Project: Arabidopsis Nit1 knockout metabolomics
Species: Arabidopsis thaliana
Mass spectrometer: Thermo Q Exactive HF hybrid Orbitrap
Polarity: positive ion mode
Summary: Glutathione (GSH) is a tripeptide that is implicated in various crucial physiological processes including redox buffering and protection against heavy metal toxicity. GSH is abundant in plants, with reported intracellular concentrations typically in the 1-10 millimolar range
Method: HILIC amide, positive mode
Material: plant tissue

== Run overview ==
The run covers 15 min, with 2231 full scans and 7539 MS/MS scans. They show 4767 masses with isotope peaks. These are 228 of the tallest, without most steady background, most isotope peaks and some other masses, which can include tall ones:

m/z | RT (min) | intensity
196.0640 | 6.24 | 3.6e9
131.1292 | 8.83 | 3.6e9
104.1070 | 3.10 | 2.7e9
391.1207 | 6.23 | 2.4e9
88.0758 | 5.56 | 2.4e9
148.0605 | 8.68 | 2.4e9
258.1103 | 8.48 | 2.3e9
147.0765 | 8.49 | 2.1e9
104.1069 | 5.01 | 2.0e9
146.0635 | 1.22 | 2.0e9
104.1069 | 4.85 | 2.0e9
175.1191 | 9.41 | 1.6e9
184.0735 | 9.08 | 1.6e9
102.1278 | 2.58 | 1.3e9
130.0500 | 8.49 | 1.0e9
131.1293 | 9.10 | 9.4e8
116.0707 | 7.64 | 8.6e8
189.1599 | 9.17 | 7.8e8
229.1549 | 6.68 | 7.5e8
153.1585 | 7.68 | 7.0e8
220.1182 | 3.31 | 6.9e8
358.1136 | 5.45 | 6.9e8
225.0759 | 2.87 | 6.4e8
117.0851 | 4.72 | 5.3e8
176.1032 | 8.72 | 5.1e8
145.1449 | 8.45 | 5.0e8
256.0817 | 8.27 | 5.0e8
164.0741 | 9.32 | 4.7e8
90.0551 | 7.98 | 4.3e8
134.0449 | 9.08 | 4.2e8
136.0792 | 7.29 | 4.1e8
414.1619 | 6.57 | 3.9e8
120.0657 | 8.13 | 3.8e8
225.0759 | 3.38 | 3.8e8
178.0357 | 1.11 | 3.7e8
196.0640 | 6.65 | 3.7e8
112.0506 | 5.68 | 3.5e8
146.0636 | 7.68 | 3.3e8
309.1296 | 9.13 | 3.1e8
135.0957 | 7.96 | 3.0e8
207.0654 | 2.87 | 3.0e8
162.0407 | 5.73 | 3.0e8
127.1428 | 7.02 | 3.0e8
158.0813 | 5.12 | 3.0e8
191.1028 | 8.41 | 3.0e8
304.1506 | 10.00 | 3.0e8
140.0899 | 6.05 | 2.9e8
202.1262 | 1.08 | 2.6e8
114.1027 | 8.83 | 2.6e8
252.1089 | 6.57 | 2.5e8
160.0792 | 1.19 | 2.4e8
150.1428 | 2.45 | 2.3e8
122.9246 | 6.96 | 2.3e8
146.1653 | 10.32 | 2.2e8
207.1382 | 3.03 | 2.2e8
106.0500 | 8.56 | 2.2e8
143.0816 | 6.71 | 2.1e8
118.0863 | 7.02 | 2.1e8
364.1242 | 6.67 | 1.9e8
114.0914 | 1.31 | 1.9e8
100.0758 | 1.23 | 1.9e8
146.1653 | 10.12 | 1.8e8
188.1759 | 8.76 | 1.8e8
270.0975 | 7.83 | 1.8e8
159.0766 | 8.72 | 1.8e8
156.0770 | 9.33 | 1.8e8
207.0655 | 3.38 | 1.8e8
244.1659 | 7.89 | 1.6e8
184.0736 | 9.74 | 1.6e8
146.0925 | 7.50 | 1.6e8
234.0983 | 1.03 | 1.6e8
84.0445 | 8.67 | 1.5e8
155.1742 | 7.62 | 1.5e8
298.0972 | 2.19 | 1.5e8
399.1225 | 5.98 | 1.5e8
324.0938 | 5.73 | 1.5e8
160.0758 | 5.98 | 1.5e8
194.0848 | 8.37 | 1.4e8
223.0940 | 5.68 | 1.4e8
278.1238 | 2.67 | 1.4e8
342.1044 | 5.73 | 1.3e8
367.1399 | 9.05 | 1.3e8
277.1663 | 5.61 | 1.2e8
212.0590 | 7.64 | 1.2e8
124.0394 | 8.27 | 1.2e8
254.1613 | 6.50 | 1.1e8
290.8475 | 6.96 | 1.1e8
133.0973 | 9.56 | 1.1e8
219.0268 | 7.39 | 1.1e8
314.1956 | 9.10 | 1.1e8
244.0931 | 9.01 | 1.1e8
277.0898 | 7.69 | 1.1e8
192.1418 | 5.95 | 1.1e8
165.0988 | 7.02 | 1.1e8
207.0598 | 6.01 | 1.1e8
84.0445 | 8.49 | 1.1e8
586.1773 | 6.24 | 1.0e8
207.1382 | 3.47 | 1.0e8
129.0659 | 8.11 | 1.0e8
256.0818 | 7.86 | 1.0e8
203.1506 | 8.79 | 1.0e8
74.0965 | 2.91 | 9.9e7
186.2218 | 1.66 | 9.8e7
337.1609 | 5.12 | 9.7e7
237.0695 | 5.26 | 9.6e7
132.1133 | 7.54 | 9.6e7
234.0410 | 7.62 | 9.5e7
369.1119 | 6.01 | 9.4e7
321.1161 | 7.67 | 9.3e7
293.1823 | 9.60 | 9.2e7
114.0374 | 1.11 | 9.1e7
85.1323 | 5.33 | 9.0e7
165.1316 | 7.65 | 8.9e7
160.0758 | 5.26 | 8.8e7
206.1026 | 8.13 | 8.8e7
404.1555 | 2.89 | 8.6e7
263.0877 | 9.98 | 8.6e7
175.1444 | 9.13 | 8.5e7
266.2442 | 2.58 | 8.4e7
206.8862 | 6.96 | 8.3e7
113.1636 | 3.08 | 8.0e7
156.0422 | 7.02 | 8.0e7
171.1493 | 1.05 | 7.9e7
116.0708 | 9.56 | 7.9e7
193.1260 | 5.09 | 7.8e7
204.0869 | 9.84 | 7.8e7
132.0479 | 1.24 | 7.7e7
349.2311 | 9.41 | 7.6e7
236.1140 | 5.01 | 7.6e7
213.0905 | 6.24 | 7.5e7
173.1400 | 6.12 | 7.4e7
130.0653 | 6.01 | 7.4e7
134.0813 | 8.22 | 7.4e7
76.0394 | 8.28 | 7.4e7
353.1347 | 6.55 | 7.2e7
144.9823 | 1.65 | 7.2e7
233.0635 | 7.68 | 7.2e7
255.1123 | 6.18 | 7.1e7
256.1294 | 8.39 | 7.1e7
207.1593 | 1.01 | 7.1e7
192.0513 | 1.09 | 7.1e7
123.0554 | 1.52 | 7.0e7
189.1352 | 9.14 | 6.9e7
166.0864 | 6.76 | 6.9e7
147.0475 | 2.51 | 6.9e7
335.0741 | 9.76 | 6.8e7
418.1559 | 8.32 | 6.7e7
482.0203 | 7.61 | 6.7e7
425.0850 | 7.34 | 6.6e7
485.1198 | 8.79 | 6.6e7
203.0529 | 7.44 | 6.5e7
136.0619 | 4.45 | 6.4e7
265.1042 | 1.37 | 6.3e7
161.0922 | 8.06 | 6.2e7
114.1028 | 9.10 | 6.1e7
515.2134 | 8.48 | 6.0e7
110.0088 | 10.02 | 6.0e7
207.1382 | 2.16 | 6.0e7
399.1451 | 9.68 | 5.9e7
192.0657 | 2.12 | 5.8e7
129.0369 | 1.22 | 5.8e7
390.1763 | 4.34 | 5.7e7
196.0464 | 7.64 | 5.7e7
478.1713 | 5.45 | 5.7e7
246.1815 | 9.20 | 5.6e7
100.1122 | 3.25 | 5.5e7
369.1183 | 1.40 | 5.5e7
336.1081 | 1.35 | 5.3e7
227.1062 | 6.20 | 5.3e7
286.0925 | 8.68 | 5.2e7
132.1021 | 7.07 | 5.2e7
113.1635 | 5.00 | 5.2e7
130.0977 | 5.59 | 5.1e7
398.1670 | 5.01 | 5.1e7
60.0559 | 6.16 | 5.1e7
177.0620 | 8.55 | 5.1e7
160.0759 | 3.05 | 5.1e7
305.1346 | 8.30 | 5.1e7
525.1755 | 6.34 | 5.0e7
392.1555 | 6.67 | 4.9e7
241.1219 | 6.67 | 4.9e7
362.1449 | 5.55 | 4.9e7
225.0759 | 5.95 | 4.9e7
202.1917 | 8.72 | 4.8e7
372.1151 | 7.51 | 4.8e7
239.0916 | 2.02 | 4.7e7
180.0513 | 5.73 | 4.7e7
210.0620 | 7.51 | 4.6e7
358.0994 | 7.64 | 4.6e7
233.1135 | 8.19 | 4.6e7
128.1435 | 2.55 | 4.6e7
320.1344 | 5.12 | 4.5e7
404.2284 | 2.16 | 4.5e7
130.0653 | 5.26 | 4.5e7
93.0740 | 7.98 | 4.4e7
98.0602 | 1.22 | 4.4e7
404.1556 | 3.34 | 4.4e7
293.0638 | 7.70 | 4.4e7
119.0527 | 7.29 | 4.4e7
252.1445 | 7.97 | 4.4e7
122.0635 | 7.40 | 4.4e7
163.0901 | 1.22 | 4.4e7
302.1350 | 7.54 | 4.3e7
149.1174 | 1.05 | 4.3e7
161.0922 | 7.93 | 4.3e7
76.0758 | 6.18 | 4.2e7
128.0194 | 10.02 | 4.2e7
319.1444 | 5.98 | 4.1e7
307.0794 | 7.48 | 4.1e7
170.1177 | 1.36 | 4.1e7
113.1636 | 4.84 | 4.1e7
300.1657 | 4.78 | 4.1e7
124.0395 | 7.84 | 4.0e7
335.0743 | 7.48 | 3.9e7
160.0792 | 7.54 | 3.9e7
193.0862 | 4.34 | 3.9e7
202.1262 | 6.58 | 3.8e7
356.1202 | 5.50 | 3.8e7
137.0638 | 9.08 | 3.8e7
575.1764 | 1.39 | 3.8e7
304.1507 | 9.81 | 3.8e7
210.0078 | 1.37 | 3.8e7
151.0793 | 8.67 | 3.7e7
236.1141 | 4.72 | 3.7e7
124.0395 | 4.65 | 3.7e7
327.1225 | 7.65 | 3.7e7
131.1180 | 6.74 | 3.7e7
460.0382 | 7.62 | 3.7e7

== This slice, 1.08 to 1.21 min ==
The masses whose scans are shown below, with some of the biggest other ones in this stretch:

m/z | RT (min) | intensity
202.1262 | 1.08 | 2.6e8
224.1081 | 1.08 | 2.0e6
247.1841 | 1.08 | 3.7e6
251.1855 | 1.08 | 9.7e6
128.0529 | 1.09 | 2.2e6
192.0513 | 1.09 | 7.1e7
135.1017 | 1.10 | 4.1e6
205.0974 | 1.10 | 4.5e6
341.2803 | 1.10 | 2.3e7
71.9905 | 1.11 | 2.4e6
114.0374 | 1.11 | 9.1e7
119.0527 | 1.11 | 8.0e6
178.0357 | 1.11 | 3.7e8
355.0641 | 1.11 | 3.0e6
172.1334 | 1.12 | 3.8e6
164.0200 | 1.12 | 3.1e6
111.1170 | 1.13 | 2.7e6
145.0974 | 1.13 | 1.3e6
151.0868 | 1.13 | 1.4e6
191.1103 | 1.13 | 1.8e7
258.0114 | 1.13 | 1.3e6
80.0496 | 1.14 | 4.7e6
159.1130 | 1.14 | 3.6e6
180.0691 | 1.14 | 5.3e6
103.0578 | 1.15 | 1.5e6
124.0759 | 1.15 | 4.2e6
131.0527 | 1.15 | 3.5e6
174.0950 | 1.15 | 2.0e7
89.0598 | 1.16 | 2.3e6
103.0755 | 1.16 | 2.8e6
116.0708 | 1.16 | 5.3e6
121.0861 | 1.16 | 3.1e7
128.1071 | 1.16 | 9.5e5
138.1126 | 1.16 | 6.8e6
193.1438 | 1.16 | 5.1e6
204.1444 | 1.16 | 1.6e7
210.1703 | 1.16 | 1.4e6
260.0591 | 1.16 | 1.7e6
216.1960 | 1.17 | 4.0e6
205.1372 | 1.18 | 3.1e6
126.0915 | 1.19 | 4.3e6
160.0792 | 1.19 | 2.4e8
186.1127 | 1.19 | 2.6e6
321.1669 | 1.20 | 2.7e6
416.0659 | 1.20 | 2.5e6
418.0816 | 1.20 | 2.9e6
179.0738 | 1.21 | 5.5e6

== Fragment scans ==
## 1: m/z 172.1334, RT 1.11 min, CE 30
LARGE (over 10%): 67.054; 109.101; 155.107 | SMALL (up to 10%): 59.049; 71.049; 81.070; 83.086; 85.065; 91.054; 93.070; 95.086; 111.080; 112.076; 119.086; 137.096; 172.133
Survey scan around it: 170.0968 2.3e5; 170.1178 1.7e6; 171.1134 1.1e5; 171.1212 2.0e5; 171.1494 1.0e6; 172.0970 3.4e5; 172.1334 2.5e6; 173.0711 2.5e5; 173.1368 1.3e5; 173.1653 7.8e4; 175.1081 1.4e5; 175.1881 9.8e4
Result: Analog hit: FA 9:2 | [M+H]+ | delta +17.0265 | +H3N. 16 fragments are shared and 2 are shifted. Ion formula C9H18NO2+. Reads as ammonia added, most simply the ammonium adduct of the same compound. The link is tentative.
Annotated peaks: 172.133 = precursor | 155.107 = C9H15O2+ (NH3 lost) | 137.096 = C9H13O+ (H2O + NH3 lost) | 119.086 = C9H11+ (2 H2O + NH3 lost) | 112.076 = C6H10NO+ (C3H8O lost) | 111.080 = C7H11O+ (C2H7NO lost) | 109.101 = C8H13+ (CH5NO2 lost) | 95.086 = C7H11+ (C2H7NO2 lost) | 93.070 = C7H9+ | 91.054 = C7H7+ | 85.065 = C5H9O+ (C4H9NO lost) | 83.086 = C6H11+ (C3H7NO2 lost) | 81.070 = C6H9+ (C3H9NO2 lost) | 71.049 = C4H7O+ (C5H11NO lost) | 67.054 = C5H7+ (C4H11NO2 lost) | 59.049 = C3H7O+ (C6H11NO lost)

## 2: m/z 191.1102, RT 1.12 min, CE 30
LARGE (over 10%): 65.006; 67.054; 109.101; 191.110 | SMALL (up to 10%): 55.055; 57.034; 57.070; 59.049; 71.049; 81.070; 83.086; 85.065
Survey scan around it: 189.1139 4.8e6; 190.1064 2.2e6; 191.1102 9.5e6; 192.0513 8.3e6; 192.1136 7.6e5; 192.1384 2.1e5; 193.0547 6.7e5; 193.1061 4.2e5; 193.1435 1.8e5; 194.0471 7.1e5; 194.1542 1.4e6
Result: The ion is C9H19O2S+.
Annotated peaks: 191.110 = precursor | 109.101 = C8H13+ | 85.065 = C5H9O+ (C4H10OS lost) | 83.086 = C6H11+ (C3H8O2S lost) | 81.070 = C6H9+ | 67.054 = C5H7+ | 65.006 = CH5OS+ (C8H14O lost) | 59.049 = C3H7O+ (C6H12OS lost) | 57.034 = C3H5O+ (C6H14OS lost) | 55.055 = C4H7+ (C5H12O2S lost)

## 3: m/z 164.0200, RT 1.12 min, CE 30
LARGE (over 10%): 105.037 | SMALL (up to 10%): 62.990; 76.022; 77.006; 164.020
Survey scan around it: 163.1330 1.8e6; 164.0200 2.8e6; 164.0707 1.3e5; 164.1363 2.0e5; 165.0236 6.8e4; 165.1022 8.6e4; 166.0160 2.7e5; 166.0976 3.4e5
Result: The ion is C5H10NOS2+. Likely class: Sulfoxides.
Annotated peaks: 164.020 = precursor | 105.037 = C4H9OS+ (CHNS lost) | 77.006 = C2H5OS+ (C3H5NS lost) | 62.990 = CH3OS+ (C4H7NS lost)

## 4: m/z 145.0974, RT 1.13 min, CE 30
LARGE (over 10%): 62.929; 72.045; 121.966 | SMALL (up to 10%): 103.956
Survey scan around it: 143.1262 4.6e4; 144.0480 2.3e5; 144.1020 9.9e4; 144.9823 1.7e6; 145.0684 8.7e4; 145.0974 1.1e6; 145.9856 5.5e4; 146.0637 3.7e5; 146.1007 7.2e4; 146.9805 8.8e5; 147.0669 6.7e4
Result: C6H13N2O2+; most likely C6H12N2O2 as [M+H]+. No structure assigned. Some main peaks are unassigned, so the spectrum may be mixed. The spectrum may be mixed.

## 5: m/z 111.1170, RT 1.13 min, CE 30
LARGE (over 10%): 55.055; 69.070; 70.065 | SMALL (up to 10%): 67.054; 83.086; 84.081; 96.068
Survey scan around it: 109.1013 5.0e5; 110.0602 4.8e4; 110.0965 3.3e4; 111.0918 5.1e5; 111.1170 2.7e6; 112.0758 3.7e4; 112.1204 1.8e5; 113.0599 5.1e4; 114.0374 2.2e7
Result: Level 4: C8H15+.
Annotated peaks: 69.070 = C5H9+ (C3H6 lost) | 55.055 = C4H7+ (C4H8 lost)

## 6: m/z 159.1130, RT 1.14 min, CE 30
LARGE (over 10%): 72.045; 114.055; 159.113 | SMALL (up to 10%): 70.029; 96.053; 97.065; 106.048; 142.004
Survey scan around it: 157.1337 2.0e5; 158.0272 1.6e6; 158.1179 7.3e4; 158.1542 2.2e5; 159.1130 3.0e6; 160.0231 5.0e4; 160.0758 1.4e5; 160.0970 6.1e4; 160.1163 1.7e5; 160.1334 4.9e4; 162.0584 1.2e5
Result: [M+H]+ of C7H14N2O2; best candidate, uncertain: N,N-dimethylmorpholine-4-carboxamide, CN(C)C(=O)N1CCOCC1. Likely class: Oxazinanes.
Possible structures for C7H14N2O2 [M+H]+ (probability): N,N-dimethylmorpholine-4-carboxamide, CN(C)C(=O)N1CCOCC1 (0.62) | something else (0.38)
Annotated peaks: 159.113 = precursor | 114.055 = C5H8NO2+ (C2H7N lost) | 72.045 = C3H6NO+ (C4H9NO lost) | 70.029 = C3H4NO+ (C4H11NO lost)

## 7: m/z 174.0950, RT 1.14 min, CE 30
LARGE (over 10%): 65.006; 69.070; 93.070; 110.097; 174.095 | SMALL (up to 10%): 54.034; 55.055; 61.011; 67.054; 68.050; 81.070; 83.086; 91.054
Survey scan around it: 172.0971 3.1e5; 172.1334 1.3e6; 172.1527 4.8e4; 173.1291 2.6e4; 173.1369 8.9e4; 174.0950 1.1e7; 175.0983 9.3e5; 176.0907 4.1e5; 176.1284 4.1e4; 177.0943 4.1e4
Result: C8H16NOS+; most likely C8H15NOS as [M+H]+. No structure assigned.
Possible structures for C8H15NOS [M+H]+ (probability): Diptocarpilidine, C[S+]([O-])CCCCCCC#N (0.51) | 7-methylthioheptanonitrile oxide, CSCCCCCCC#[N+][O-] (0.15) | something else (0.34)
Annotated peaks: 174.095 = precursor | 110.097 = C7H12N+ (CH4OS lost) | 93.070 = C7H9+ | 83.086 = C6H11+ (C2H5NOS lost) | 81.070 = C6H9+ (C2H7NOS lost) | 69.070 = C5H9+ (C3H7NOS lost) | 67.054 = C5H7+ (C3H9NOS lost) | 65.006 = CH5OS+ (C7H11N lost)

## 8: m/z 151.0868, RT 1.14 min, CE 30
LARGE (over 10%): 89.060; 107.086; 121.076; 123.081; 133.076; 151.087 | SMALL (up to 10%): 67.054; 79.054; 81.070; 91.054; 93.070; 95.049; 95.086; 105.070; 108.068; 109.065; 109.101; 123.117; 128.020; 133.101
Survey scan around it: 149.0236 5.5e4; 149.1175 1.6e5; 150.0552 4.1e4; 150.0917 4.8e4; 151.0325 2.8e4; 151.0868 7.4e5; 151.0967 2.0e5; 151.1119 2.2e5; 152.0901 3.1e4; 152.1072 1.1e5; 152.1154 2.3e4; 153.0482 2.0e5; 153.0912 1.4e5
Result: The ion is C8H11N2O+.
Annotated peaks: 151.087 = precursor | 133.076 = C8H9N2+ (H2O lost) | 121.076 = C7H9N2+ (CH2O lost) | 109.065 = C7H9O+ (CH2N2 lost) | 93.070 = C7H9+ (CH2N2O lost) | 91.054 = C7H7+ (CH4N2O lost) | 81.070 = C6H9+ (C2H2N2O lost)

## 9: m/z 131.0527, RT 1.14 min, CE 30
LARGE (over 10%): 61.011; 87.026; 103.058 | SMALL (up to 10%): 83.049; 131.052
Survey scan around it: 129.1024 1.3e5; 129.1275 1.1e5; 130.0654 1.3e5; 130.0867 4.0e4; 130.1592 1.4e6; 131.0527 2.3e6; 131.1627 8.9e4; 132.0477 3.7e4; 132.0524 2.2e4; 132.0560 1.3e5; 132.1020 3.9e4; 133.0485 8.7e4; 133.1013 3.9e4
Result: The ion is C6H11OS+.
Annotated peaks: 131.052 = precursor | 103.058 = C5H11S+ (CO lost) | 87.026 = C4H7S+ (C2H4O lost) | 83.049 = C5H7O+ (CH4S lost) | 61.011 = C2H5S+ (C4H6O lost)

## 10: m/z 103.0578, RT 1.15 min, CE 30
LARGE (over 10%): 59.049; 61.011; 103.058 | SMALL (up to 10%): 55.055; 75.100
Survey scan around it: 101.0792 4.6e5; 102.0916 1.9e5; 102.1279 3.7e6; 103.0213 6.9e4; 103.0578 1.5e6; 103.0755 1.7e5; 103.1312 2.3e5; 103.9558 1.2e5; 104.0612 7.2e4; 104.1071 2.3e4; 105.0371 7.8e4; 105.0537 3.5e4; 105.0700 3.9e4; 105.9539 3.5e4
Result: The ion is C5H11S+.
Annotated peaks: 103.058 = precursor | 61.011 = C2H5S+ (C3H6 lost) | 55.055 = C4H7+ (CH4S lost)

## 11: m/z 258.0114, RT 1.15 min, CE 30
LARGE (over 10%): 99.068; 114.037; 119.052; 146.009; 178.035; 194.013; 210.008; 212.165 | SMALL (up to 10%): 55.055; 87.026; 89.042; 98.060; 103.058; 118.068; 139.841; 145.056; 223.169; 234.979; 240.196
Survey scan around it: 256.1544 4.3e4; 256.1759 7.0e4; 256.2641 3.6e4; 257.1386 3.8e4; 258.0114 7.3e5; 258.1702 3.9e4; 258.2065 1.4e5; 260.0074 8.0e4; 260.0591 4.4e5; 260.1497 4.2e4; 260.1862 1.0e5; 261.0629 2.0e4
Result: Neutral losses: CH4S to 210.008. Fragments with one fitting formula: 55.055 C4H7+.

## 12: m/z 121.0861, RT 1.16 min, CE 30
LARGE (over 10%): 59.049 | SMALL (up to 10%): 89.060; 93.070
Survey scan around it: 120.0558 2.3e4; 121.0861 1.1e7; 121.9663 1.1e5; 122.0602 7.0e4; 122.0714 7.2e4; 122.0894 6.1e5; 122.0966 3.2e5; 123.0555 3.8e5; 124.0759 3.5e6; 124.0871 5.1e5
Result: [M+H]+ of C5H12O3; a weak lead is 2-(2-Methoxyethoxy)ethanol, COCCOCCO or something close to it. Likely class: Organooxygen compounds.
Possible structures for C5H12O3 [M+H]+ (probability): 2-(2-Methoxyethoxy)ethanol, COCCOCCO (0.47) | something else (0.53)
Annotated peaks: 89.060 = C4H9O2+ (CH4O lost) | 59.049 = C3H7O+ (C2H6O2 lost)

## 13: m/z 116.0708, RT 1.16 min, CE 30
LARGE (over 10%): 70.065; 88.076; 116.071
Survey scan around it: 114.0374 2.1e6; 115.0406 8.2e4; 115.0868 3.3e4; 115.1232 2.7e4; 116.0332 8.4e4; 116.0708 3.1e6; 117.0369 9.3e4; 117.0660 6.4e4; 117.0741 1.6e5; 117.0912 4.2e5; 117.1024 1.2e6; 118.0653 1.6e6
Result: The ion is C5H10NO2+.
Possible structures (probability): N-Formylmorpholine, O=CN1CCOCC1 as [M+H]+ (0.26) | N-Lactoyl ethanolamine, CC(O)C(=O)NCCO as [M+H-H2O]+ (0.11) | something else (0.63)
Annotated peaks: 116.071 = precursor | 88.076 = C4H10NO+ (CO lost) | 70.065 = C4H8N+ (CH2O2 lost)

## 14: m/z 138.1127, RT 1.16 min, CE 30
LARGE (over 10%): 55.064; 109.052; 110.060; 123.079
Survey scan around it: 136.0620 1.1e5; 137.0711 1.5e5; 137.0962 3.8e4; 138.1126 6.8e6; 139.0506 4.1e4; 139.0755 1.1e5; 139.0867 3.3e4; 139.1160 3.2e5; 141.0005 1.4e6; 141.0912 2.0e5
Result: The ion is C5H16NO3+. Another ion of the same compound would help confirm this.

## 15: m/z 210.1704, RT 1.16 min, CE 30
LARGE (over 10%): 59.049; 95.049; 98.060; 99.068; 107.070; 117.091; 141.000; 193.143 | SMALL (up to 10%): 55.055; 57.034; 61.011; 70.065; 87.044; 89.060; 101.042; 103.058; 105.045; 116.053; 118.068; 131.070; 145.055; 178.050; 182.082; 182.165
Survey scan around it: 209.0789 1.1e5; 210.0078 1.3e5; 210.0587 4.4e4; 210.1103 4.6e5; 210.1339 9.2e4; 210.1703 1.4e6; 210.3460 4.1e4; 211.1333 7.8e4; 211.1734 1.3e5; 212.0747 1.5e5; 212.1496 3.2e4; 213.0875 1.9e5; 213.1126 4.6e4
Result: The ion is C9H24NO4+. Likely class: Organooxygen compounds.
Annotated peaks: 193.143 = C9H21O4+ (NH3 lost) | 117.091 = C6H13O2+ | 107.070 = C4H11O3+ (C5H13NO lost) | 95.049 = C6H7O+ | 87.044 = C4H7O2+ | 59.049 = C3H7O+

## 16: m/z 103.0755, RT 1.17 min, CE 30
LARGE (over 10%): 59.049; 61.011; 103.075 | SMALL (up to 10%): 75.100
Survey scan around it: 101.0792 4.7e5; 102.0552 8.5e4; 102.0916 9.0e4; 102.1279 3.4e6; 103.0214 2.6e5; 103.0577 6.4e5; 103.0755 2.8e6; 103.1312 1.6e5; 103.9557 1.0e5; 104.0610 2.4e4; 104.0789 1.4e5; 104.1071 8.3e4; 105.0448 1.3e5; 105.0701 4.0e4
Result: The ion is C5H11O2+.
Possible structures (probability): 2,4-Dimethyl-1,3-dioxolane, CC1COC(C)O1 as [M+H]+ (0.17) | 2,2-dimethyl-1,3-dioxolane, CC1(C)OCCO1 as [M+H]+ (0.04) | 2-(2-Methoxyethoxy)ethanol, COCCOCCO as [M+H-H2O]+ (0.03) | something else (0.76)
Annotated peaks: 103.075 = precursor | 59.049 = C3H7O+ (C2H4O lost)

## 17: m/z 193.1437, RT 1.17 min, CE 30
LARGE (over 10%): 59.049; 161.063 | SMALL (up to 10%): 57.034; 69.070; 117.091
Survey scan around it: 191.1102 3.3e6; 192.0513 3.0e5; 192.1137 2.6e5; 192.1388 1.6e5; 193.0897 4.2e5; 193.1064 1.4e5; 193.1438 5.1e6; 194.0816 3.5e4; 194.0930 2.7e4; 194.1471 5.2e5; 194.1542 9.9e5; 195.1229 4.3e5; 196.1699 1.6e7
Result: C9H21O4+; most likely C9H20O4 as [M+H]+. No structure assigned. Likely class: Organooxygen compounds.
Possible structures for C9H20O4 [M+H]+ (probability): 2-[2-(2-hydroxypropoxy)propoxy]propan-1-ol, CC(O)COC(C)COC(C)CO (0.34) | 3-[3-(3-hydroxypropoxy)propoxy]propan-1-ol, OCCCOCCCOCCCO (0.28) | 1-[2-(2-hydroxypropoxy)propoxy]propan-2-ol, CC(O)COCC(C)OCC(C)O (0.05) | something else (0.33)
Annotated peaks: 117.091 = C6H13O2+ (C3H8O2 lost) | 69.070 = C5H9+ | 59.049 = C3H7O+ (C6H14O3 lost) | 57.034 = C3H5O+

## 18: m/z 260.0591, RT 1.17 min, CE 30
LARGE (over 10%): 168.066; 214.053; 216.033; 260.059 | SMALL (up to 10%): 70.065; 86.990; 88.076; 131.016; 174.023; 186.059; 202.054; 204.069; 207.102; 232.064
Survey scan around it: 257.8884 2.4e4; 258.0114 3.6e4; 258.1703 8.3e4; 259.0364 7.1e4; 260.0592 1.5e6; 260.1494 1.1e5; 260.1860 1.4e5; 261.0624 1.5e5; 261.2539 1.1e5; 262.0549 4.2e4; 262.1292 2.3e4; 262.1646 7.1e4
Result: The ion is C10H14NO5S+. Likely class: Carboxylic acids and derivatives.
Annotated peaks: 260.059 = precursor | 232.064 = C9H14NO4S+ (CO lost) | 216.033 = C8H10NO4S+ (C2H4O lost) | 214.053 = C9H12NO3S+ (CH2O2 lost) | 202.054 = C8H12NO3S+ (C2H2O2 lost) | 168.066 = C8H10NO3+ (C2H4O2S lost) | 88.076 = C4H10NO+ (C6H4O4S lost)

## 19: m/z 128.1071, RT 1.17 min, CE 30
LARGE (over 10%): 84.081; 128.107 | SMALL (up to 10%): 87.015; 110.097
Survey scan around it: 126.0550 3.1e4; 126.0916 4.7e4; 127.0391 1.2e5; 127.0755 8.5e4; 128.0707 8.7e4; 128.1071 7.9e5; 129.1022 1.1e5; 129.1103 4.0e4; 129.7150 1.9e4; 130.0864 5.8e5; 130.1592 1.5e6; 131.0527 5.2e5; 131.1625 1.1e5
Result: C7H14NO+; most likely C7H13NO as [M+H]+. No structure assigned.
Possible structures for C7H13NO [M+H]+ (probability): Nortropine, OC1CC2CCC(C1)N2 (0.14) | something else (0.86)
Annotated peaks: 128.107 = precursor | 110.097 = C7H12N+ (H2O lost) | 84.081 = C5H10N+ (C2H4O lost)

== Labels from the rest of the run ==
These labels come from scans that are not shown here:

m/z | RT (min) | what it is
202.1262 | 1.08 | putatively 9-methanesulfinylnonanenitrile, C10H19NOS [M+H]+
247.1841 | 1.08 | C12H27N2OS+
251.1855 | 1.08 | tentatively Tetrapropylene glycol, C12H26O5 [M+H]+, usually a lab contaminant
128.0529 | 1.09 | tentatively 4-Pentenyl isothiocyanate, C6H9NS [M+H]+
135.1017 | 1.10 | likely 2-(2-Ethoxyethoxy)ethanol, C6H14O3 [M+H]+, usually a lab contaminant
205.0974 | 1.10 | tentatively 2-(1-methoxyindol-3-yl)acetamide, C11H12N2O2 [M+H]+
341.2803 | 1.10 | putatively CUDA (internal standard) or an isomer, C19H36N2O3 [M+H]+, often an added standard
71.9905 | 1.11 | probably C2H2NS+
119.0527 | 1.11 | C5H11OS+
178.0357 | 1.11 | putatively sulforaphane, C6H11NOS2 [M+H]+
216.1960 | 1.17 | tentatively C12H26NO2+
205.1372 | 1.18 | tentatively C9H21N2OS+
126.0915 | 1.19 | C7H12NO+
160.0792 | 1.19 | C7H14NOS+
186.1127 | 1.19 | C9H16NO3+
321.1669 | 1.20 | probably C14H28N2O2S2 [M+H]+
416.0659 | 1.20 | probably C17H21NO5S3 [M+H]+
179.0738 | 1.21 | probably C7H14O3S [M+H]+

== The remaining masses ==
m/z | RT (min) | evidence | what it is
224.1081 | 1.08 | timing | probably [M+Na]+ of the molecule that gives 202.1262 (putatively 9-methanesulfinylnonanenitrile)
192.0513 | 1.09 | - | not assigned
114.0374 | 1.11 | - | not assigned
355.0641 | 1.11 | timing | probably [2M+H]+ of the molecule that gives 178.0357 (putatively sulforaphane)
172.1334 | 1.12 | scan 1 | C9H18NO2+
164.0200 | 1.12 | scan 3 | C5H10NOS2+
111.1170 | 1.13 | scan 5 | C8H15+
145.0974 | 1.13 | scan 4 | probably C6H12N2O2 [M+H]+ (the spectrum may be mixed)
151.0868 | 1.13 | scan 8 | C8H11N2O+
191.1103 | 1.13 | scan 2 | C9H19O2S+
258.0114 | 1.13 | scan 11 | not assigned
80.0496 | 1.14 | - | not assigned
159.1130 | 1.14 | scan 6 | tentatively N,N-dimethylmorpholine-4-carboxamide, C7H14N2O2 [M+H]+
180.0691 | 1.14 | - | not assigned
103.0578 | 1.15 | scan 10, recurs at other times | C5H11S+ (perhaps background, or a peak's tail)
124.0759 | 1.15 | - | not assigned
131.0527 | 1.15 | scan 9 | C6H11OS+
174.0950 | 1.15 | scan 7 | probably C8H15NOS [M+H]+
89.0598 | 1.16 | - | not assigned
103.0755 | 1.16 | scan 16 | C5H11O2+
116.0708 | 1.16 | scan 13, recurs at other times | C5H10NO2+ (perhaps background, or a peak's tail)
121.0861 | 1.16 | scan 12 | tentatively 2-(2-Methoxyethoxy)ethanol or an isomer, C5H12O3 [M+H]+, usually a lab contaminant
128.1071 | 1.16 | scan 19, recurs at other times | probably C7H13NO [M+H]+ (perhaps background, or a peak's tail)
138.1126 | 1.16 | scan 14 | probably C5H16NO3+
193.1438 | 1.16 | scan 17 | probably C9H20O4 [M+H]+
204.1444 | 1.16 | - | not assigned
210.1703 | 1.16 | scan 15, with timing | probably [M+NH4]+ of the molecule that gives 193.1438 (C9H20O4)
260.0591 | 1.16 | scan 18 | C10H14NO5S+
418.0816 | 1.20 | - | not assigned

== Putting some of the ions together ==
- At 1.08 min, 2 masses probably come from one molecule, putatively 9-methanesulfinylnonanenitrile (C10H19NOS): 202.1262 [M+H]+ and 224.1081 [M+Na]+.
- At 1.11 min, 2 masses probably come from one molecule, putatively sulforaphane (C6H11NOS2): 178.0357 [M+H]+ and 355.0641 [2M+H]+.
- At 1.16 min, 2 masses probably come from one molecule, C9H20O4: 193.1438 [M+H]+ and 210.1703 [M+NH4]+.